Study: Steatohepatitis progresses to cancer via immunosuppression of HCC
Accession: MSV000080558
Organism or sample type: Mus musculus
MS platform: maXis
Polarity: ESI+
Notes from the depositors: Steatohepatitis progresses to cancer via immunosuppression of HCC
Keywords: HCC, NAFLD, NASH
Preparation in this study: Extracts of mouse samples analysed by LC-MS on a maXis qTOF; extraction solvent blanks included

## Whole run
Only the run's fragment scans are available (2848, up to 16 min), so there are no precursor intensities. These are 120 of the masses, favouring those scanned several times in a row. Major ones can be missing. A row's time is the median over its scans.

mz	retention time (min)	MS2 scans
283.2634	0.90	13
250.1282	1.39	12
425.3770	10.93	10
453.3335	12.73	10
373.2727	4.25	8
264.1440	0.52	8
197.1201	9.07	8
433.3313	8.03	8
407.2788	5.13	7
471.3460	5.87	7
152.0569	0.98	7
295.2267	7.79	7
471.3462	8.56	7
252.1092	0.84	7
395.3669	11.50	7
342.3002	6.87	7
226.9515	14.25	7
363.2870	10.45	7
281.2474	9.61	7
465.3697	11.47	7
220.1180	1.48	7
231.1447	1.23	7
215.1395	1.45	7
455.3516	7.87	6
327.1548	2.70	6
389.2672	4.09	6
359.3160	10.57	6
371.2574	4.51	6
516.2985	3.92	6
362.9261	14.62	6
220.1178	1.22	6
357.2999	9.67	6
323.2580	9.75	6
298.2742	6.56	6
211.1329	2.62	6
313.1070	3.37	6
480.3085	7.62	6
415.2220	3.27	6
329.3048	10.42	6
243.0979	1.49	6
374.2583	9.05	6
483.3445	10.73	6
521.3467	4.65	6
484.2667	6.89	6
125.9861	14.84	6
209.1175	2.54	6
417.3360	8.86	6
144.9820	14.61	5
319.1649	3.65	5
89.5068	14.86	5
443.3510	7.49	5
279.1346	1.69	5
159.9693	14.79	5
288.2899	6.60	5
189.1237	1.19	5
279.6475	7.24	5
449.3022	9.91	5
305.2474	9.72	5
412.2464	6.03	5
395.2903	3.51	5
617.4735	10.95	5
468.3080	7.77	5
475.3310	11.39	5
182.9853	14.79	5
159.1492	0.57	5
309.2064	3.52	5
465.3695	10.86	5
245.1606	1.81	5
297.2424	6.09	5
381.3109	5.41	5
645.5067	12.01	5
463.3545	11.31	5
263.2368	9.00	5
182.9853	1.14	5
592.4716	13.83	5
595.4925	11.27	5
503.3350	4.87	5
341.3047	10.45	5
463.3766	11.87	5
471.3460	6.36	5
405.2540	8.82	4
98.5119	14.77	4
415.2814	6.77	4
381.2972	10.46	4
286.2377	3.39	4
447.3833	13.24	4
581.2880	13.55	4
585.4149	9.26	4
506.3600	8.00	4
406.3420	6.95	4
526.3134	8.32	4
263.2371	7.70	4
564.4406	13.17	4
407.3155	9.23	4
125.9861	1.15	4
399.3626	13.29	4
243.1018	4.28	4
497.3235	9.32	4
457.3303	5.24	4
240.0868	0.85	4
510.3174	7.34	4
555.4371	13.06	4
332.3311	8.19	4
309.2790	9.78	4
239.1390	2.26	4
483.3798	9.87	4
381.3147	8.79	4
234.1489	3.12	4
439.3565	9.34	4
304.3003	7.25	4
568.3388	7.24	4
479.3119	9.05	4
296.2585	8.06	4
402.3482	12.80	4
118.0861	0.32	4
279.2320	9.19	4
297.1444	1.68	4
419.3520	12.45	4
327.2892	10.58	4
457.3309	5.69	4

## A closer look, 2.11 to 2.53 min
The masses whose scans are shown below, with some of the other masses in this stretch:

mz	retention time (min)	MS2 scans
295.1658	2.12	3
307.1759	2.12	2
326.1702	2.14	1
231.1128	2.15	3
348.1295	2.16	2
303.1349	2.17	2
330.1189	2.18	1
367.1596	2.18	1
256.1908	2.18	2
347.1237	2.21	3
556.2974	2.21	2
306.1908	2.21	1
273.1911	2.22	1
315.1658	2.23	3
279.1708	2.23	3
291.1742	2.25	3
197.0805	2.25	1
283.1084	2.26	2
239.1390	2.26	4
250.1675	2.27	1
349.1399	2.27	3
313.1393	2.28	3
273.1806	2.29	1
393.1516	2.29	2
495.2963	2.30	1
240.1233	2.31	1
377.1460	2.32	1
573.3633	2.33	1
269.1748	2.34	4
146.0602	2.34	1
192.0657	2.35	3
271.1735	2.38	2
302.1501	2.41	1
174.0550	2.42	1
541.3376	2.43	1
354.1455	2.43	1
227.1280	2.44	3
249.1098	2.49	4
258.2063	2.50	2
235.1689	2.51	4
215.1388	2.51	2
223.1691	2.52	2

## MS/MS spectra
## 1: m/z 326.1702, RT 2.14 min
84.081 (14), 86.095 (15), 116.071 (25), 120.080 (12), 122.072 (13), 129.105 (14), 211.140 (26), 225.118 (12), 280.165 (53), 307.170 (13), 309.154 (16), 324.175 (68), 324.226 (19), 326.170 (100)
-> Best ion formula, uncertain: C15H24N3O5+. The call may need more than this one scan.

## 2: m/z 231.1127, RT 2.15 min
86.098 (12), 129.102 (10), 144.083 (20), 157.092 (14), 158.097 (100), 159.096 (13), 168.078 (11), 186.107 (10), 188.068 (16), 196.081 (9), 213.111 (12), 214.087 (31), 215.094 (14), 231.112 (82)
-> [M+H]+ of C13H14N2O2; probably Tetrahydroharman-3-carboxylic acid, CC1NC(C(=O)O)Cc2c1[nH]c1ccccc21 or a near isomer. Confidence 0.75.
Structure candidates for C13H14N2O2 [M+H]+, most likely first: Tetrahydroharman-3-carboxylic acid, CC1NC(C(=O)O)Cc2c1[nH]c1ccccc21 (43%); not listed (57%)
Peak assignments: 158.097 C11H12N+ (loss of C2H3NO2); 214.087 C13H12NO2+ (loss of NH3); 215.094 C13H13NO2+•; 231.112 precursor

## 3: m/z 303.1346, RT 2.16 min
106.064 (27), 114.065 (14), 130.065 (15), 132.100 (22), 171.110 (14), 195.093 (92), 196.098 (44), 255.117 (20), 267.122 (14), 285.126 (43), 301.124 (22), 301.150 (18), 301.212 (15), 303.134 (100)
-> Best ion formula, uncertain: C16H19N2O4+. The call may need more than this one scan.

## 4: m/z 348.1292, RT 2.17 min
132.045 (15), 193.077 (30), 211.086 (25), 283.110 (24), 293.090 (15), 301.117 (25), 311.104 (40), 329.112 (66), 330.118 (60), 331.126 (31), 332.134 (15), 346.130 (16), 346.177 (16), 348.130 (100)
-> Mass differences fit H2O to 330.118.

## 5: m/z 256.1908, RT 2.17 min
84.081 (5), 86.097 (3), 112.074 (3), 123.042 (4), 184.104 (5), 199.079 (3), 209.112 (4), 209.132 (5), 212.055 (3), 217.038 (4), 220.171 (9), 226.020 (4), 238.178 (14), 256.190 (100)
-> Composition C14H26NO3+; not identified further. A better scan would help confirm this.

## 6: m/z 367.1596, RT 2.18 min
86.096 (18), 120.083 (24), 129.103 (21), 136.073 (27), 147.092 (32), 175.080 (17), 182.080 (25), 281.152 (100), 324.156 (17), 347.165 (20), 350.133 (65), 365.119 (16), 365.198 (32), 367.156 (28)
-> Mass differences fit NH3 to 350.133. Small ions: 147.092 C9H11N2+, 129.103 C6H13N2O+, 86.096 C5H12N+. Often a marker: 86.096 (leucine or isoleucine immonium); isomers are possible.

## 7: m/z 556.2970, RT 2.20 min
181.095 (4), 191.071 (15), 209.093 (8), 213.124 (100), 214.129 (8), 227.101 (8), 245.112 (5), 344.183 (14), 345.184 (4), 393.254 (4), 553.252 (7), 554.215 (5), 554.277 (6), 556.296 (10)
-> C25H42N5O9+; most likely C25H41N5O9 as [M+H]+. No structure assigned. A better scan would help confirm this. Confidence 0.90.
Peak assignments: 213.124 C10H17N2O3+; 245.112 C10H17N2O5+; 556.296 precursor

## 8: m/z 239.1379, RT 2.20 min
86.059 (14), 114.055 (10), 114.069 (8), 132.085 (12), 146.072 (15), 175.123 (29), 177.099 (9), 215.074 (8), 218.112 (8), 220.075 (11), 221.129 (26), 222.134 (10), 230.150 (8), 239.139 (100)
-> Best ion formula, uncertain: C12H19N2O3+. A better scan would help confirm this.

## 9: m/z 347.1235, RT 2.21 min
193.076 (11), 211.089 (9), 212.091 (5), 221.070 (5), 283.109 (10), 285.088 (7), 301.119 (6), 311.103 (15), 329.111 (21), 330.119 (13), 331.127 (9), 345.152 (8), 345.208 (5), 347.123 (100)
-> Best ion formula, uncertain: C17H19N2O6+.

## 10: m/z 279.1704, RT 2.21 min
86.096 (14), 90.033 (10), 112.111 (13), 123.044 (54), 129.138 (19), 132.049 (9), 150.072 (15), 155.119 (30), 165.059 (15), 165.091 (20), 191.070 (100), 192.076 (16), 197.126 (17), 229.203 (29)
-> C15H23N2O3+; most likely C15H22N2O3 as [M+H]+. No structure assigned. Confidence 0.82.
Structure candidates for C15H22N2O3 [M+H]+, most likely first: tolycaine, CCN(CC)CC(=O)Nc1c(C)cccc1C(=O)OC (8%); N-(4-aminobutyl)-3-(3,4-dimethoxyphenyl)prop-2-enamide, COc1ccc(C=CC(=O)NCCCCN)cc1OC (in silico) (3%); not listed (89%)
Peak assignments: 86.096 C5H12N+; 90.033 C6H4N+; 123.044 C7H7O2+; 129.138 C7H17N2+; 155.119 C8H15N2O+; 165.091 C10H13O2+; 191.070 C11H11O3+ (loss of C4H12N2)

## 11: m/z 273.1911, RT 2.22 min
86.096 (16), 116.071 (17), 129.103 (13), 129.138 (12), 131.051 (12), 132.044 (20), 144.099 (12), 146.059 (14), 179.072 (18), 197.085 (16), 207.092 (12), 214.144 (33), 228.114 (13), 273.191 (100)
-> Best ion formula, uncertain: C12H25N4O3+. A better scan would help confirm this.

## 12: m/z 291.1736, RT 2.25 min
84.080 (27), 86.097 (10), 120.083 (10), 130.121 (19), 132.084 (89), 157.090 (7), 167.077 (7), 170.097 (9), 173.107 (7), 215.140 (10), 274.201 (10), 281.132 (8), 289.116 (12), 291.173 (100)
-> C13H27N2O3S+; most likely C13H26N2O3S as [M+H]+. No structure assigned. Confidence 0.84. Likely class: Carboxylic acids and derivatives.
Structure candidates for C13H26N2O3S [M+H]+, most likely first: CCCCSCC(N)C(=O)NC(CC(C)C)C(=O)O (12%); not listed (88%)
Peak assignments: 84.080 C5H10N+; 86.097 C5H12N+; 120.083 C5H14NS+; 132.084 C6H14NS+; 173.107 C11H13N2+; 215.140 C10H19N2O3+ (loss of C3H8S); 291.173 precursor

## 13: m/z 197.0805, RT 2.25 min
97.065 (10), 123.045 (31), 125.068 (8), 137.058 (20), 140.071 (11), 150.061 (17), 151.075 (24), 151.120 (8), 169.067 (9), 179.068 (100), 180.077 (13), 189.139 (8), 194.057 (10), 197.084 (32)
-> C10H13O4+; most likely C10H12O4 as [M+H]+. No structure assigned.

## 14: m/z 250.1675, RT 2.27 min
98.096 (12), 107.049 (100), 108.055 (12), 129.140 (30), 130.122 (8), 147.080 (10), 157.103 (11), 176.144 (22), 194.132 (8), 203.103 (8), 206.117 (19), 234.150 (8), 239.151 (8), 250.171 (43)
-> Small ions: 108.055 C5H6N3+, 98.096 C6H12N+.

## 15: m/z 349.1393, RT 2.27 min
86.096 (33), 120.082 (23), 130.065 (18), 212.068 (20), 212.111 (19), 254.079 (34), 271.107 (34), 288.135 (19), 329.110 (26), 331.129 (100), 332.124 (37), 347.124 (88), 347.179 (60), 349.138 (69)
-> Best ion formula, uncertain: C17H21N2O6+. A better scan would help confirm this.

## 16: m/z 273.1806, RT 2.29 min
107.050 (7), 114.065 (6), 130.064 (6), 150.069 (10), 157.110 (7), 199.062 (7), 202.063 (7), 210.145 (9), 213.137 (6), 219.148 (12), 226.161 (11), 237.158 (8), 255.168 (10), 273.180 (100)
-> Best ion formula, uncertain: C13H25N2O4+. The call may need more than this one scan.

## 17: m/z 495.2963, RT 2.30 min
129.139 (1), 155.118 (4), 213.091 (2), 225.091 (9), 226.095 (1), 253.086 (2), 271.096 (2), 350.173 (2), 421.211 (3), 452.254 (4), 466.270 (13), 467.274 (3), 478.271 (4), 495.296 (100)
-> C28H39N4O4+; most likely C28H38N4O4 as [M+H]+. No structure assigned. Confidence 0.98.
Structure candidates for C28H38N4O4 [M+H]+, most likely first: O=C1CC2NCCCNCCCCN(CCCN1)C(=O)CCc1ccc(O)c(c1)Oc1ccc2cc1 (in silico) (8%); O=C1CC2NCCCNCCCCN(CCCN1)C(=O)C(Cc1ccc(O)cc1)c1cc2ccc1O (in silico) (3%); not listed (89%)
Peak assignments: 129.139 C7H17N2+; 155.118 C8H15N2O+; 213.091 C14H13O2+; 225.091 C15H13O2+; 253.086 C16H13O3+; 421.211 C25H29N2O4+ (loss of C3H10N2); 452.254 C26H34N3O4+ (loss of C2H5N); 466.270 C27H36N3O4+ (loss of CH3N); 478.271 C28H36N3O4+ (loss of NH3); 495.296 precursor

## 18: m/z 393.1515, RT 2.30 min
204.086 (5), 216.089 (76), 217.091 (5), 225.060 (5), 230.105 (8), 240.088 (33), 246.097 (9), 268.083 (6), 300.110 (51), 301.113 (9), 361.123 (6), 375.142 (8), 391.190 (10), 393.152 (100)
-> Tentatively COC(=O)NC(C(=O)OC)C(O)Cc1c(C)nc2n(C)c3nc[nH]c3c(=O)n12 (C16H20N6O6, [M+H]+). Confidence 0.64. Likely class: Carboxylic acids and derivatives.
Structure candidates for C16H20N6O6 [M+H]+, most likely first: COC(=O)NC(C(=O)OC)C(O)Cc1c(C)nc2n(C)c3nc[nH]c3c(=O)n12 (64%); COC(=O)NC(CC(O)c1c(C)nc2n(C)c3nc[nH]c3c(=O)n12)C(=O)OC (in silico) (3%); not listed (33%)
Peak assignments: 204.086 C8H14NO5+; 240.088 C12H10N5O+; 268.083 C13H10N5O2+; 300.110 C14H14N5O3+ (loss of C2H7NO3); 375.142 C16H19N6O5+ (loss of H2O); 393.152 precursor

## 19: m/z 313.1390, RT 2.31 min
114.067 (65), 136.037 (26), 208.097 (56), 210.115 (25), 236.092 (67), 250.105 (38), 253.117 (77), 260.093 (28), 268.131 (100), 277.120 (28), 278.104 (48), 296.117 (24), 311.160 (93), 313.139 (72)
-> Best ion formula, uncertain: C14H21N2O6+. A better scan would help confirm this.

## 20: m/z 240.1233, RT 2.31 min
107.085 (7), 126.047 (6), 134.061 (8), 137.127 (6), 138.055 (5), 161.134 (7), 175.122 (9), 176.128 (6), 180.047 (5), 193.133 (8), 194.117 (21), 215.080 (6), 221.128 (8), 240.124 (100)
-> Mass differences fit CH2O2 to 194.117. Small ions: 138.055 C7H8NO2+, 107.085 C8H11+.

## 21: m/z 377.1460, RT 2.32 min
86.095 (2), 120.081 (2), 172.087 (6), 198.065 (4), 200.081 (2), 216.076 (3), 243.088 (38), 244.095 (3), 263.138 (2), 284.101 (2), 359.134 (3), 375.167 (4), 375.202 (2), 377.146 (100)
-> Tentatively Riboflavin, Cc1cc2nc3c(=O)[nH]c(=O)nc-3n(CC(O)C(O)C(O)CO)c2cc1C (C17H20N4O6, [M+H]+). Confidence 0.67. Likely class: Pteridines and derivatives.
Structure candidates for C17H20N4O6 [M+H]+, most likely first: Riboflavin, Cc1cc2nc3c(=O)[nH]c(=O)nc-3n(CC(O)C(O)C(O)CO)c2cc1C (67%); Cc1cc2nc(-c3nnco3)c(=O)n(CC(O)C(O)C(O)CO)c2cc1C (9%); Cc1cc2nc3[nH]c(=O)n(CC(O)C(O)C(O)CO)c(=O)c3nc2cc1C (8%); Cc1cccc2c1nc1c(=O)n(C)c(=O)nc-1n2CC(O)C(O)C(O)CO (4%); not listed (12%)
Peak assignments: 120.081 C8H10N+; 172.087 C10H10N3+; 198.065 C11H8N3O+; 200.081 C11H10N3O+; 216.076 C11H10N3O2+; 243.088 C12H11N4O2+; 263.138 C14H19N2O3+; 359.134 C17H19N4O5+ (loss of H2O); 377.146 precursor

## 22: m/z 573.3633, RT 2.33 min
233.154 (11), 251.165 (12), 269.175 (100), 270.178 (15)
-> Composition C30H53O10+; not identified further. Confidence 0.95.
Peak assignments: 233.154 C15H21O2+; 269.175 C15H25O4+

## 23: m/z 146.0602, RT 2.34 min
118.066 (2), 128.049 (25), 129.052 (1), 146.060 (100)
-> Composition C9H8NO+; not identified further. Confidence 0.98. Likely class: Isoquinolines and derivatives. A better scan would help confirm this.
Peak assignments: 128.049 C9H6N+ (loss of H2O); 146.060 precursor

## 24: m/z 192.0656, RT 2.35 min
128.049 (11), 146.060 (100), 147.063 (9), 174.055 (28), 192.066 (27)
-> Likely (2-oxo-2,3-dihydro-1H-indol-3-yl)acetic acid, O=C(O)CC1C(O)=Nc2ccccc21 (C10H9NO3, [M+H]+). Confidence 0.78. Likely class: Indoles and derivatives.
Structure candidates for C10H9NO3 [M+H]+, most likely first: (2-oxo-2,3-dihydro-1H-indol-3-yl)acetic acid, O=C(O)CC1C(O)=Nc2ccccc21 (78%); 4-hydroxy-1,2-dihydroquinoline-2-carboxylic acid, O=C(O)C1C=C(O)c2ccccc2N1 (3%); not listed (19%)
Peak assignments: 128.049 C9H6N+ (loss of CH2O2 + H2O); 146.060 C9H8NO+ (loss of CH2O2); 174.055 C10H8NO2+ (loss of H2O); 192.066 precursor

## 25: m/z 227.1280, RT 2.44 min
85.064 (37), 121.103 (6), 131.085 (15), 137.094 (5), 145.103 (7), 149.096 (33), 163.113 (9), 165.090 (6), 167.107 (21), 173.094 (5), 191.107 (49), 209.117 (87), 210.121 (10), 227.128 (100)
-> Composition C12H19O4+; not identified further. Confidence 1.00.
Peak assignments: 85.064 C5H9O+; 131.085 C10H11+; 149.096 C10H13O+ (loss of C2H6O3); 165.090 C10H13O2+ (loss of C2H6O2); 167.107 C10H15O2+ (loss of C2H4O2); 191.107 C12H15O2+ (loss of 2 H2O); 209.117 C12H17O3+ (loss of H2O); 227.128 precursor

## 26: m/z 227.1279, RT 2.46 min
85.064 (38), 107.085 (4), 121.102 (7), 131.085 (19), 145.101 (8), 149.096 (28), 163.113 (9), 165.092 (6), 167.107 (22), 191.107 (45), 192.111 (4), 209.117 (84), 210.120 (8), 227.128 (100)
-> Tentative: 12-hydroxyjasmonic acid (C12H18O4, [M+H]+), O=C(O)CC1CCC(=O)C1CC=CCCO, or a close isomer. Class: Lipids and lipid-like molecules / Fatty Acyls.
Peak assignments: 85.064 C5H9O+; 131.085 C10H11+; 145.101 C11H13+; 149.096 C10H13O+ (loss of C2H6O3); 165.092 C10H13O2+ (loss of C2H6O2); 167.107 C10H15O2+ (loss of C2H4O2); 191.107 C12H15O2+ (loss of 2 H2O); 209.117 C12H17O3+ (loss of H2O); 227.128 precursor

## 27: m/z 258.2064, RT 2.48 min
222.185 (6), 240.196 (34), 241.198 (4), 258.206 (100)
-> C14H28NO3+; most likely C14H27NO3 as [M+H]+. No structure assigned. Confidence 0.94.
Structure candidates for C14H27NO3 [M+H]+, most likely first: CC1NC(CCCCCCCC(=O)O)CCC1O (21%); not listed (79%)
Peak assignments: 222.185 C14H24NO+ (loss of 2 H2O); 240.196 C14H26NO2+ (loss of H2O); 258.206 precursor

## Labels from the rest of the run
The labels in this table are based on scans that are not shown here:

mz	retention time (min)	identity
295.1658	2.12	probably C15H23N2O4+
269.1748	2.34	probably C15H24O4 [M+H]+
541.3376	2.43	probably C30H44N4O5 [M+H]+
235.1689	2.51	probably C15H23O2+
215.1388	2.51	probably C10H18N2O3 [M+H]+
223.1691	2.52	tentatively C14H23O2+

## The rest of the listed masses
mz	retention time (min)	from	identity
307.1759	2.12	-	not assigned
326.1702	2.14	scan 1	tentatively C15H24N3O5+
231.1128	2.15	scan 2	likely Tetrahydroharman-3-carboxylic acid or an isomer, C13H14N2O2 [M+H]+
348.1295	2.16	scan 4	not assigned
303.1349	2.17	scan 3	tentatively C16H19N2O4+
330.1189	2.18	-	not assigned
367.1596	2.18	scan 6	not assigned
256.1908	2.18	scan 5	probably C14H26NO3+
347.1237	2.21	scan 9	tentatively C17H19N2O6+
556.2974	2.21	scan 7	probably C25H41N5O9 [M+H]+
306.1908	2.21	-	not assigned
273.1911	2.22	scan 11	tentatively C12H25N4O3+
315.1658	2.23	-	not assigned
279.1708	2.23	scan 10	probably C15H22N2O3 [M+H]+
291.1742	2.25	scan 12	probably C13H26N2O3S [M+H]+
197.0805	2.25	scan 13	probably C10H12O4 [M+H]+
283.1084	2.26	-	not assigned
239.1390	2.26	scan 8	tentatively C12H19N2O3+
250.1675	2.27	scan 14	not assigned
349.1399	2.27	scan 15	tentatively C17H21N2O6+
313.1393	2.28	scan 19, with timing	tentatively C14H21N2O6+, though it may just be [M+2Na-H]+ of the molecule that gives 269.1748 (C15H24O4)
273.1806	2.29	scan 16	tentatively C13H25N2O4+
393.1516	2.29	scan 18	tentatively COC(=O)NC(C(=O)OC)C(O)Cc1c(C)nc2n(C)c3nc[nH]c3c(=O)n12, C16H20N6O6 [M+H]+
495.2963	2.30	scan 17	probably C28H38N4O4 [M+H]+
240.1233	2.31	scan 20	not assigned
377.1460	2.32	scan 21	tentatively Riboflavin, C17H20N4O6 [M+H]+
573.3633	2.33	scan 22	C30H53O10+
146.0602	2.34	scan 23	probably C9H8NO+
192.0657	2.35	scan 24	likely (2-oxo-2,3-dihydro-1H-indol-3-yl)acetic acid, C10H9NO3 [M+H]+
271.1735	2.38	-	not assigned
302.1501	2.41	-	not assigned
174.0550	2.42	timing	probably [M+H-H2O]+ of the molecule that gives 192.0657 (likely (2-oxo-2,3-dihydro-1H-indol-3-yl)acetic acid)
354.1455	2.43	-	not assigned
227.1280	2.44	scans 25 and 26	tentatively 12-hydroxyjasmonic acid or an isomer, C12H18O4 [M+H]+
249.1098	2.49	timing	probably [M+Na]+ of the molecule that gives 227.1280 (tentatively 12-hydroxyjasmonic acid or an isomer)
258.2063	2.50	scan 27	probably C14H27NO3 [M+H]+

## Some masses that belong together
- At 2.35 min, 2 masses probably come from one molecule, likely (2-oxo-2,3-dihydro-1H-indol-3-yl)acetic acid (C10H9NO3): 192.0657 [M+H]+ and 174.0550 [M+H-H2O]+.
- At 2.44 min, 2 masses probably come from one molecule, tentatively 12-hydroxyjasmonic acid or an isomer (C12H18O4): 227.1280 [M+H]+ and 249.1098 [M+Na]+.